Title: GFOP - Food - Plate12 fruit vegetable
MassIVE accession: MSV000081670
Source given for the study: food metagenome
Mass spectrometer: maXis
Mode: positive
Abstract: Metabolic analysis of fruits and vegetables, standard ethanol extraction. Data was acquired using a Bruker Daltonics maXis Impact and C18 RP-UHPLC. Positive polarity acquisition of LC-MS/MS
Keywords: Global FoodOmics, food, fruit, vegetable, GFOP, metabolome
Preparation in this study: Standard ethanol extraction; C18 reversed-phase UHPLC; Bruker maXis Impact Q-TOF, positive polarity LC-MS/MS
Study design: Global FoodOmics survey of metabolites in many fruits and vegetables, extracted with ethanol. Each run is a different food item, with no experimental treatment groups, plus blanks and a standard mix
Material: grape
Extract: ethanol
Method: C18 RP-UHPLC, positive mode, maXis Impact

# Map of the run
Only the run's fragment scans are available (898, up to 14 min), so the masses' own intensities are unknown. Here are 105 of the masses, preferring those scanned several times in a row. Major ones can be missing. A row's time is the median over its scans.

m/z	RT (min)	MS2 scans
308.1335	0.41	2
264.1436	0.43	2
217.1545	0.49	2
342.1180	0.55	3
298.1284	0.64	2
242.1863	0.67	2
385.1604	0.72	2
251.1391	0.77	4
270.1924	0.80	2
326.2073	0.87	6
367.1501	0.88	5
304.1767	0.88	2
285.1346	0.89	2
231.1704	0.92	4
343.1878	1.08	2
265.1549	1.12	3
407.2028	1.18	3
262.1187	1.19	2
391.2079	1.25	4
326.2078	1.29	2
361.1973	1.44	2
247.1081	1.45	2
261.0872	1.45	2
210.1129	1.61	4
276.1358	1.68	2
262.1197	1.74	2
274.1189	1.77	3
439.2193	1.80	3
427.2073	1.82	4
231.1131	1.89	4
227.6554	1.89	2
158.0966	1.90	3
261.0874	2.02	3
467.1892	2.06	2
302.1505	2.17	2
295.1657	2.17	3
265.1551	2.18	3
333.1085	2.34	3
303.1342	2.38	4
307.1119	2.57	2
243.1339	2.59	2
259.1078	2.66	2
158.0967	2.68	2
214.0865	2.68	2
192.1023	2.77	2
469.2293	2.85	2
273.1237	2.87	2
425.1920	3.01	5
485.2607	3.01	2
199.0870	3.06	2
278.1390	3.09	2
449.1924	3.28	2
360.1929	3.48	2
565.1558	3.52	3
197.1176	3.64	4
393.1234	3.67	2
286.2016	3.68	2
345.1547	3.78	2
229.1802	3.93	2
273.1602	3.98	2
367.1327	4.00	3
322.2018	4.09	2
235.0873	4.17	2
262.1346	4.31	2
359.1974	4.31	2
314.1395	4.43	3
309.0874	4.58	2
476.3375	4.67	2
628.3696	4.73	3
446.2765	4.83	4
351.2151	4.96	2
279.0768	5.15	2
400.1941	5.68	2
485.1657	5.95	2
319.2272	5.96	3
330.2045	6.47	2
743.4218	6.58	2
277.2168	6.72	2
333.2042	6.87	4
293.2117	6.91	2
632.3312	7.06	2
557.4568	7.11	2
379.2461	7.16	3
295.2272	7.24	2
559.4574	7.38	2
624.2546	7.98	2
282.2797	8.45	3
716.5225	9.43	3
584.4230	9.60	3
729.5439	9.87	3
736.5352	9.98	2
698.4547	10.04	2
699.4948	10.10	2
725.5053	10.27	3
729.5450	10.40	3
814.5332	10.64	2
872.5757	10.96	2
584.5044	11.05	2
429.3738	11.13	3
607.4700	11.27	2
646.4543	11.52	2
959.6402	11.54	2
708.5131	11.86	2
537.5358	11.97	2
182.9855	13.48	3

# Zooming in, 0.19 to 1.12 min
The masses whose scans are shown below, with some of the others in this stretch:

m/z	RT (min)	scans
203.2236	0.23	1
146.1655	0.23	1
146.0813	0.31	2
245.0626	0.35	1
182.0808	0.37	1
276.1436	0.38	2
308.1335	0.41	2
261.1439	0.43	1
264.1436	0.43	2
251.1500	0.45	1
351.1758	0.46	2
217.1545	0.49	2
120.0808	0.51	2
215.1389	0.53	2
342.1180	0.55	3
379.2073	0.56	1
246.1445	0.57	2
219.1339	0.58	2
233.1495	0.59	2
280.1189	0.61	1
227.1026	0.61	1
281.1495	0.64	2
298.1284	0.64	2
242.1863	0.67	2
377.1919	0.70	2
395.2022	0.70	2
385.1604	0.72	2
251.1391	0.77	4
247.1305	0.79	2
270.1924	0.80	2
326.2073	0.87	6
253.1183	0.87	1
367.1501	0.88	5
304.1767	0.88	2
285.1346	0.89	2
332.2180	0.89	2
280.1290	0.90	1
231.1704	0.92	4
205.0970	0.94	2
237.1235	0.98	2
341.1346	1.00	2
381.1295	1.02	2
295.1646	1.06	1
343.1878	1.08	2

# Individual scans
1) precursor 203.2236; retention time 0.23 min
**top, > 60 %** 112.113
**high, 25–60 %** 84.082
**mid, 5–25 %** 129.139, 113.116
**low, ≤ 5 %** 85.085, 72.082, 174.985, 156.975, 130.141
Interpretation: Likely Spermine, NCCCNCCCCNCCCN (C10H26N4, [M+H]+). Some main peaks are unassigned, so the spectrum may be mixed.

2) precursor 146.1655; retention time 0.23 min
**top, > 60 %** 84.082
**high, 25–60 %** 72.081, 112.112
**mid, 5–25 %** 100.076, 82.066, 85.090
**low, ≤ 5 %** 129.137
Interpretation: Likely spermidine, NCCCCNCCCN (C7H19N3, [M+H]+). Some main peaks are unassigned, so the spectrum may be mixed.

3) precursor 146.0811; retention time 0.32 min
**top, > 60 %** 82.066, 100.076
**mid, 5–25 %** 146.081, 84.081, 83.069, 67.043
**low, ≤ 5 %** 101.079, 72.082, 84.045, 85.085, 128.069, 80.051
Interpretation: [M+H]+ of C6H11NO3; best candidate, uncertain: CN1CC(O)CC1C(=O)O. Confidence 0.61. Class: Carboxylic acids and derivatives.
Possible structures for C6H11NO3 [M+H]+ (probability): CN1CC(O)CC1C(=O)O (61%); O=C(O)C1CCC(O)CN1 (7%); (4-hydroxy-1-methylpyrrolidin-2-yl) formate, CN1CC(O)CC1OC=O (4%); not listed (28%)
Peak assignments: 82.066 C5H8N+; 84.081 C5H10N+; 100.076 C5H10NO+; 146.081 C6H12NO3+ precursor

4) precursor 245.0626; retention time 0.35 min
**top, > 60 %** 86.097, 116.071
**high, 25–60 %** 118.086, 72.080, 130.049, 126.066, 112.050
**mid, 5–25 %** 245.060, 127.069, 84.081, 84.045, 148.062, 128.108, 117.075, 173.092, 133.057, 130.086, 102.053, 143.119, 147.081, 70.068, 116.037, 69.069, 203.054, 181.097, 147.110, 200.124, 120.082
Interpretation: No confident match or formula.

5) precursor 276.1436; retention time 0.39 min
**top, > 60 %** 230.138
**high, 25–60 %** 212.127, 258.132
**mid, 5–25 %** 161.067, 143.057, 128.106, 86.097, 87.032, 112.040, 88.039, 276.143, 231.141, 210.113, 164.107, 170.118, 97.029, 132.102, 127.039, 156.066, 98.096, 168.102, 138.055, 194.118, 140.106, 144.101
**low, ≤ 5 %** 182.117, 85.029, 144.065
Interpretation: Composition C12H22NO6+; not identified further.

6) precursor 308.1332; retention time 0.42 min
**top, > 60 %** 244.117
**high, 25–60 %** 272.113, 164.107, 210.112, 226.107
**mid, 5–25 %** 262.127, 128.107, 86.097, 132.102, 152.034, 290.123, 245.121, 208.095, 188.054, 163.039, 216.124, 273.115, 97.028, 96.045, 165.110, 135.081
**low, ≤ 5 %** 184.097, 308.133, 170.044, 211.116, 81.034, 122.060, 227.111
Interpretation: C12H22NO8+; most likely C12H21NO8 as [M+H]+. No structure assigned. Confidence 0.98. Class: Carboxylic acids and derivatives.
Possible structures for C12H21NO8 [M+H]+ (probability): CC(C)CC(NC(=O)C1OC(O)C(O)C(O)C1O)C(=O)O (in silico) (17%); CC(C)CC(NC(=O)C(O)C(O)C(O)C(O)C=O)C(=O)O (in silico) (4%); not listed (79%)
Peak assignments: 81.034 C5H5O+; 86.097 C5H12N+; 96.045 C5H6NO+; 97.028 C5H5O2+; 122.060 C7H8NO+; 128.107 C7H14NO+; 132.102 C6H14NO2+; 135.081 C9H11O+; 152.034 C7H6NO3+; 163.039 C9H7O3+; 164.107 C10H14NO+; 184.097 C9H14NO3+; 210.112 C11H16NO3+; 216.124 C10H18NO4+; 226.107 C11H16NO4+; 272.113 C12H18NO6+; 290.123 C12H20NO7+; 308.133 C12H22NO8+ precursor

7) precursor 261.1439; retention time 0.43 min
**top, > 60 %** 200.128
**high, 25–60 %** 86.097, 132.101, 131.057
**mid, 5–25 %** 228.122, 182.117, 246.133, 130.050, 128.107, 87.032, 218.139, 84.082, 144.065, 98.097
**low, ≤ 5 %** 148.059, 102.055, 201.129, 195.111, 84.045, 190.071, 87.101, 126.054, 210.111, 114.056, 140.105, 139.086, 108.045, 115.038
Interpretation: Tentative composition C11H21N2O5+. Confidence 0.86.
Peak assignments: 84.082 C5H10N+; 86.097 C5H12N+; 98.097 C6H12N+; 102.055 C4H8NO2+; 128.107 C7H14NO+; 130.050 C5H8NO3+; 132.101 C6H14NO2+; 182.117 C10H16NO2+; 200.128 C10H18NO3+; 218.139 C10H20NO4+

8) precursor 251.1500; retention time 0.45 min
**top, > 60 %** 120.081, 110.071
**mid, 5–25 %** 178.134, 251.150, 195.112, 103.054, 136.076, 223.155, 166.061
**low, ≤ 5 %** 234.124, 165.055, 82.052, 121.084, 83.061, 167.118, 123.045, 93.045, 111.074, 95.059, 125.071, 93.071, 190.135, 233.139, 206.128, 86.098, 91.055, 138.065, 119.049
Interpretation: C12H19N4O2+; most likely C12H18N4O2 as [M+H]+. No structure assigned. Confidence 0.85.
Possible structures (probability): Cyclo(histidyl-leucyl), CC(C)CC1NC(=O)C(Cc2cnc[nH]2)NC1=O as [M+H]+ (48%); Histidinyl-Leucine, CC(C)CC(NC(=O)C(N)Cc1c[nH]cn1)C(=O)O as [M+H-H2O]+ (3%); not listed (49%)
Peak assignments: 103.054 C8H7+; 110.071 C5H8N3+; 120.081 C8H10N+; 136.076 C8H10NO+; 166.061 C7H8N3O2+; 178.134 C10H16N3+; 195.112 C10H15N2O2+; 223.155 C11H19N4O+; 234.124 C12H16N3O2+; 251.150 C12H19N4O2+ precursor

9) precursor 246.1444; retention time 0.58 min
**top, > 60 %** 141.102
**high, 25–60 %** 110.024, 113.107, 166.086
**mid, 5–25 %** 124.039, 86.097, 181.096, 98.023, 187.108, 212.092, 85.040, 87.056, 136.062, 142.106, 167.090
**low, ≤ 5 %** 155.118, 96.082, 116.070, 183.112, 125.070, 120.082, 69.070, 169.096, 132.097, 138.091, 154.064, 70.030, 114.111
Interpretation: [M+H]+ of C10H19N3O4; a weak lead is Asn-Leu, CC(C)CC(NC(=O)C(N)CC(N)=O)C(=O)O or something close to it. Confidence 0.64. Class: Carboxylic acids and derivatives.
Peak assignments: 85.040 C3H5N2O+; 86.097 C5H12N+; 87.056 C3H7N2O+; 98.023 C4H4NO2+; 110.024 C5H4NO2+; 113.107 C6H13N2+; 124.039 C6H6NO2+; 141.102 C7H13N2O+; 155.118 C8H15N2O+; 166.086 C9H12NO2+; 187.108 C8H15N2O3+

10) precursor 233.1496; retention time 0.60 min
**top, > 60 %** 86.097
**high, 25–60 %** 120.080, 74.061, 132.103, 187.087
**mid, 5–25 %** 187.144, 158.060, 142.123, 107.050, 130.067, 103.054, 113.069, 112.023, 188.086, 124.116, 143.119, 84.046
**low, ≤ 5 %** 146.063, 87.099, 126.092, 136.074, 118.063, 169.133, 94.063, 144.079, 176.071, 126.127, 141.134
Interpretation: [M+H]+ of C10H20N2O4; a weak lead is Threonylleucine, CC(C)CC(NC(=O)C(N)C(C)O)C(=O)O or something close to it. Confidence 0.61. Class: Carboxylic acids and derivatives.
Possible structures for C10H20N2O4 [M+H]+ (probability): Threonylleucine, CC(C)CC(NC(=O)C(N)C(C)O)C(=O)O (48%); Thr-Ile, CCC(C)C(NC(=O)C(N)C(C)O)C(=O)O (7%); not listed (45%)
Peak assignments: 86.097 C5H12N+; 103.054 C8H7+; 107.050 C7H7O+; 120.080 C8H10N+; 126.092 C7H12NO+; 132.103 C6H14NO2+; 142.123 C8H16NO+; 143.119 C7H15N2O+; 169.133 C9H17N2O+; 187.144 C9H19N2O2+

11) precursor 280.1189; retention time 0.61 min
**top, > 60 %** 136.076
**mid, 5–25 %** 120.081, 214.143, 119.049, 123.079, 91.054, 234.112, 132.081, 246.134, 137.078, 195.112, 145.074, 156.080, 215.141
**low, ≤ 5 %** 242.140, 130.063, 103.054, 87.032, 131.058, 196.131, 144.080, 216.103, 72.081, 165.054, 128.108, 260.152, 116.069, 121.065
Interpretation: C14H18NO5+; most likely C14H17NO5 as [M+H]+. No structure assigned. Confidence 0.90. Class: Carboxylic acids and derivatives.
Possible structures for C14H17NO5 [M+H]+ (probability): CC(=O)CCC(=O)NC(Cc1ccc(O)cc1)C(=O)O (in silico) (10%); not listed (90%)
Peak assignments: 91.054 C7H7+; 119.049 C8H7O+; 120.081 C8H10N+; 132.081 C9H10N+; 136.076 C8H10NO+

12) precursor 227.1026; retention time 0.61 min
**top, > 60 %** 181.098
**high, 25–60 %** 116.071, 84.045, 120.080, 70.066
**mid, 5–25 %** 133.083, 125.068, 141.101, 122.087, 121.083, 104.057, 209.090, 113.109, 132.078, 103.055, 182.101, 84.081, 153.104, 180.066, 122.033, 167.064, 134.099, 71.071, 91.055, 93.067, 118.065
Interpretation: C10H15N2O4+; most likely C10H14N2O4 as [M+H]+. No structure assigned. Confidence 0.80. Class: Carboxylic acids and derivatives.
Peak assignments: 70.066 C4H8N+; 84.045 C4H6NO+; 84.081 C5H10N+; 91.055 C7H7+; 93.067 C2H9N2O2+; 103.055 C8H7+; 116.071 C5H10NO2+; 118.065 C8H8N+; 180.066 C9H10NO3+; 181.098 C9H13N2O2+

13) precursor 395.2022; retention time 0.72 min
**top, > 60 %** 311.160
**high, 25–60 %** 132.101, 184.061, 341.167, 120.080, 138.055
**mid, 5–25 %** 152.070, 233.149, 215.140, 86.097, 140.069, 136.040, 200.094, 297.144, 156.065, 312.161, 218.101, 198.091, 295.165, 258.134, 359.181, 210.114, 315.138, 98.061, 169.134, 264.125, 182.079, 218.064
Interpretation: C16H31N2O9+; most likely C16H30N2O9 as [M+H]+. No structure assigned. Confidence 0.82. Class: Carboxylic acids and derivatives.
Peak assignments: 86.097 C5H12N+; 98.061 C5H8NO+; 120.080 C8H10N+; 132.101 C6H14NO2+; 136.040 C7H6NO2+; 138.055 C7H8NO2+; 152.070 C8H10NO2+; 156.065 C7H10NO3+; 169.134 C9H17N2O+; 184.061 C8H10NO4+; 198.091 C13H12NO+; 215.140 C10H19N2O3+; 258.134 C12H20NO5+; 295.165 C15H23N2O4+; 297.144 C14H21N2O5+; 311.160 C15H23N2O5+

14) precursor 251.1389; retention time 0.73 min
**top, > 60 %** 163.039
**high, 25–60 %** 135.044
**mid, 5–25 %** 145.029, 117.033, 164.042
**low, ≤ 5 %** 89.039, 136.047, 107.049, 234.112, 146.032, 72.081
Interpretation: Likely Caffeoyl putrescin, NCCCCNC(=O)C=Cc1ccc(O)c(O)c1 (C13H18N2O3, [M+H]+). Confidence 0.88. Class: Cinnamic acids and derivatives.
Possible structures for C13H18N2O3 [M+H]+ (probability): Caffeoyl putrescin, NCCCCNC(=O)C=Cc1ccc(O)c(O)c1 (88%); not listed (12%)
Peak assignments: 117.033 C8H5O+; 135.044 C8H7O2+; 163.039 C9H7O3+ caffeoyl acylium

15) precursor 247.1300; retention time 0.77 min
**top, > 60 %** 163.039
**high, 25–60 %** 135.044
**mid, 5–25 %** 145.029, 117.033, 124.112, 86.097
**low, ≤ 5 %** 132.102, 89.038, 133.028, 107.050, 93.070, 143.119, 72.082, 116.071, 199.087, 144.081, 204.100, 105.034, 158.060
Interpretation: By mass alone: 124.112 C8H14N+, 86.097 C5H12N+.

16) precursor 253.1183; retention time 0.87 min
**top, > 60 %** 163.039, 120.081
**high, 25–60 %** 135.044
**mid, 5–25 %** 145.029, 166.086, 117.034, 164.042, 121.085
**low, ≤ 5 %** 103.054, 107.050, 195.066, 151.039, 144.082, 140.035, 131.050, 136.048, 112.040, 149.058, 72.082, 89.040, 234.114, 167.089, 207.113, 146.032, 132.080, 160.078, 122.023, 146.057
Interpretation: [M+H]+ of C12H16N2O4; probably Ser-phe, NC(CO)C(=O)NC(Cc1ccccc1)C(=O)O or a near isomer. Confidence 0.81. Class: Carboxylic acids and derivatives.
Possible structures for C12H16N2O4 [M+H]+ (probability): Ser-phe, NC(CO)C(=O)NC(Cc1ccccc1)C(=O)O (44%); not listed (56%)
Peak assignments: 103.054 C8H7+; 117.034 C8H5O+; 120.081 C8H10N+; 135.044 C8H7O2+; 145.029 C9H5O2+; 163.039 C9H7O3+; 166.086 C9H12NO2+

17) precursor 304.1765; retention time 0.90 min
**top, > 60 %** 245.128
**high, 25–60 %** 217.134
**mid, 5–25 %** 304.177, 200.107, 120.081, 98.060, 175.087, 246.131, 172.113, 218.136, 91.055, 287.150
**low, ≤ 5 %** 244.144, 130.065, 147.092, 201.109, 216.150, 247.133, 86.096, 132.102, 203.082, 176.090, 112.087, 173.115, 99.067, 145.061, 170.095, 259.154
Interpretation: [M+H]+ of C15H21N5O2; probably N=C(N)NCCCC1NC(=O)C(Cc2ccccc2)NC1=O or a near isomer. Confidence 0.79. Class: Carboxylic acids and derivatives.
Peak assignments: 91.055 C7H7+; 98.060 C5H8NO+; 120.081 C8H10N+; 172.113 C12H14N+; 175.087 C10H11N2O+; 200.107 C13H14NO+; 217.134 C13H17N2O+; 245.128 C14H17N2O2+; 287.150 C15H19N4O2+; 304.177 C15H22N5O2+ precursor

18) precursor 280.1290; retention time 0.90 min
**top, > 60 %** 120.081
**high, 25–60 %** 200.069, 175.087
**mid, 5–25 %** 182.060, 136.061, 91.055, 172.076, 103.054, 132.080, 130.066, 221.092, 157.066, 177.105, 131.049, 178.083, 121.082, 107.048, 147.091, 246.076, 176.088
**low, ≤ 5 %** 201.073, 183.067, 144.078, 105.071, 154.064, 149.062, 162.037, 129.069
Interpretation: [M+H]+ of C13H17N3O4; probably asparaginyl-phenylalanine, NC(=O)CC(N)C(=O)NC(Cc1ccccc1)C(=O)O or a near isomer. Confidence 0.78. Class: Carboxylic acids and derivatives.
Peak assignments: 91.055 C7H7+; 103.054 C8H7+; 120.081 C8H10N+; 130.066 C9H8N+; 131.049 C9H7O+; 132.080 C9H10N+; 136.061 C4H10NO4+; 147.091 C9H11N2+; 157.066 C11H9O+; 172.076 C11H10NO+; 175.087 C10H11N2O+; 178.083 C5H12N3O4+; 182.060 C12H8NO+; 221.092 C11H13N2O3+

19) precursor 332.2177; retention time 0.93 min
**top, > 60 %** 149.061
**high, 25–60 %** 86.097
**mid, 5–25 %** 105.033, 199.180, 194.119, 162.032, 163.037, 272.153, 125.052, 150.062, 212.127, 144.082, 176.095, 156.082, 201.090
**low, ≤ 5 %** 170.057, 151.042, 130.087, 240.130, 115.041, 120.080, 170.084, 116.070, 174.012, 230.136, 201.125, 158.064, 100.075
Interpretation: C15H30N3O5+; most likely C15H29N3O5 as [M+H]+. No structure assigned. This scan alone may not settle the call. Confidence 0.90.
Peak assignments: 86.097 C5H12N+; 105.033 C7H5O+; 120.080 C8H10N+; 130.087 C6H12NO2+; 144.082 C10H10N+; 149.061 C9H9O2+; 156.082 C11H10N+; 162.032 C9H6O3+•; 170.057 C6H8N3O3+

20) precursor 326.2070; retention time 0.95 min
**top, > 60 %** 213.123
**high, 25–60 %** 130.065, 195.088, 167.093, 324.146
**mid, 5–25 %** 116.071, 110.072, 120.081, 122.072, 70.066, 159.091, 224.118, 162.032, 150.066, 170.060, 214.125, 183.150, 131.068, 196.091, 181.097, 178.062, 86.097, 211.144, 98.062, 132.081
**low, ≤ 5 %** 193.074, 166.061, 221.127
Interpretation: C16H28N3O4+; most likely C16H27N3O4 as [M+H]+. No structure assigned. Confidence 0.98. Class: Polypeptides.
Possible structures for C16H27N3O4 [M+H]+ (probability): Ile-Pro-Pro, CCC(C)C(N)C(=O)N1CCCC1C(=O)N1CCCC1C(=O)O (30%); Leu-Pro-Pro, CC(C)CC(N)C(=O)N1CCCC1C(=O)N1CCCC1C(=O)O (22%); not listed (48%)
Peak assignments: 86.097 C5H12N+; 110.072 C5H8N3+; 116.071 C5H10NO2+; 120.081 C8H10N+; 122.072 C6H8N3+; 130.065 C9H8N+; 132.081 C9H10N+; 150.066 C7H8N3O+; 159.091 C10H11N2+; 162.032 C9H6O3+•; 166.061 C7H8N3O2+; 170.060 C11H8NO+; 181.097 C9H13N2O2+; 183.150 C10H19N2O+; 211.144 C11H19N2O2+; 213.123 C10H17N2O3+; 224.118 C14H14N3+

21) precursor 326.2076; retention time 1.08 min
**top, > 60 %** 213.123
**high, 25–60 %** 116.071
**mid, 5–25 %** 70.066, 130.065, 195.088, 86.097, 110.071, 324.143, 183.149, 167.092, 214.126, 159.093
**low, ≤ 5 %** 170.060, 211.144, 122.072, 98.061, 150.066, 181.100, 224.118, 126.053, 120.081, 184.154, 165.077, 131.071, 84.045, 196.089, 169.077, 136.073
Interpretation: [M+H]+ of C16H27N3O4; a weak lead is Ile-Pro-Pro, CCC(C)C(N)C(=O)N1CCCC1C(=O)N1CCCC1C(=O)O or something close to it. Confidence 0.52. Class: Polypeptides.
Possible structures for C16H27N3O4 [M+H]+ (probability): Ile-Pro-Pro, CCC(C)C(N)C(=O)N1CCCC1C(=O)N1CCCC1C(=O)O (34%); Leu-Pro-Pro, CC(C)CC(N)C(=O)N1CCCC1C(=O)N1CCCC1C(=O)O (30%); not listed (36%)
Peak assignments: 70.066 C4H8N+; 86.097 C5H12N+; 110.071 C5H8N3+; 116.071 C5H10NO2+; 122.072 C6H8N3+; 130.065 C9H8N+; 159.093 C10H11N2+; 170.060 C11H8NO+; 183.149 C10H19N2O+; 211.144 C11H19N2O2+; 213.123 C10H17N2O3+

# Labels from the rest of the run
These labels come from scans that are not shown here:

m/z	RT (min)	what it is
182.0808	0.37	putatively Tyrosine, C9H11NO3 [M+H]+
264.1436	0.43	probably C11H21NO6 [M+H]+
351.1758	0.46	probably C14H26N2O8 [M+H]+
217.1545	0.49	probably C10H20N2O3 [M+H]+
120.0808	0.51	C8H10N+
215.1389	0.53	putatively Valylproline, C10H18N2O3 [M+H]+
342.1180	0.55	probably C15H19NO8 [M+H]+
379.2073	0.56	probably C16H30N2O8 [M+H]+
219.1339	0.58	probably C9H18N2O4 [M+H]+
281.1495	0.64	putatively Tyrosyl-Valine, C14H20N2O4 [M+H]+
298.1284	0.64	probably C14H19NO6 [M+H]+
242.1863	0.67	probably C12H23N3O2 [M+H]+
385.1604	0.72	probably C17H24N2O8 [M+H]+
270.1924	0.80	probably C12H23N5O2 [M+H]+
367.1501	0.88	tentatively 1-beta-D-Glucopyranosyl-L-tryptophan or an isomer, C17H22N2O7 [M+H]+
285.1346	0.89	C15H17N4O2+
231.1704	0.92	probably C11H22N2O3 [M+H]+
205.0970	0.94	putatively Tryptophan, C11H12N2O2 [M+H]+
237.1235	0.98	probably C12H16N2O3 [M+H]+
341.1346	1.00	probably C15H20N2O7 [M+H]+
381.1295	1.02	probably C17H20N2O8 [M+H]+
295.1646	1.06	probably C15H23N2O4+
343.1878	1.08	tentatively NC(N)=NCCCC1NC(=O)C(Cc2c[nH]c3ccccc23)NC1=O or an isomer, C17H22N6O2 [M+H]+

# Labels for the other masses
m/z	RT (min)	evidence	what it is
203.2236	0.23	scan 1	likely Spermine, C10H26N4 [M+H]+ (the spectrum may be mixed)
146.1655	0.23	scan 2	likely spermidine, C7H19N3 [M+H]+ (the spectrum may be mixed)
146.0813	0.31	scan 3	tentatively CN1CC(O)CC1C(=O)O, C6H11NO3 [M+H]+
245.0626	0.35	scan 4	unlabelled
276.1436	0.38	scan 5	probably C12H22NO6+
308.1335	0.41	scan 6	probably C12H21NO8 [M+H]+
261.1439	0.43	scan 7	tentatively C11H21N2O5+
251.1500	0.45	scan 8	probably C12H18N4O2 [M+H]+
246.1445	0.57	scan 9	tentatively Asn-Leu or an isomer, C10H19N3O4 [M+H]+
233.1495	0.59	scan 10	tentatively Threonylleucine or an isomer, C10H20N2O4 [M+H]+
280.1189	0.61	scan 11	probably C14H17NO5 [M+H]+
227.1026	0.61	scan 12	probably C10H14N2O4 [M+H]+
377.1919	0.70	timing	probably [M+H-H2O]+ of the molecule that gives 395.2022 (C16H30N2O9)
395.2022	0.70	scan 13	probably C16H30N2O9 [M+H]+
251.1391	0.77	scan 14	likely Caffeoyl putrescin, C13H18N2O3 [M+H]+
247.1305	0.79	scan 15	unlabelled
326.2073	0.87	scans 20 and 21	tentatively Ile-Pro-Pro or an isomer, C16H27N3O4 [M+H]+
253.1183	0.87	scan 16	likely Ser-phe or an isomer, C12H16N2O4 [M+H]+
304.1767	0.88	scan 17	likely N=C(N)NCCCC1NC(=O)C(Cc2ccccc2)NC1=O or an isomer, C15H21N5O2 [M+H]+
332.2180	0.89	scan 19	probably C15H29N3O5 [M+H]+
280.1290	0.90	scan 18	likely asparaginyl-phenylalanine or an isomer, C13H17N3O4 [M+H]+

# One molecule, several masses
- At 0.70 min, 2 masses probably come from one molecule, C16H30N2O9: 395.2022 [M+H]+ and 377.1919 [M+H-H2O]+.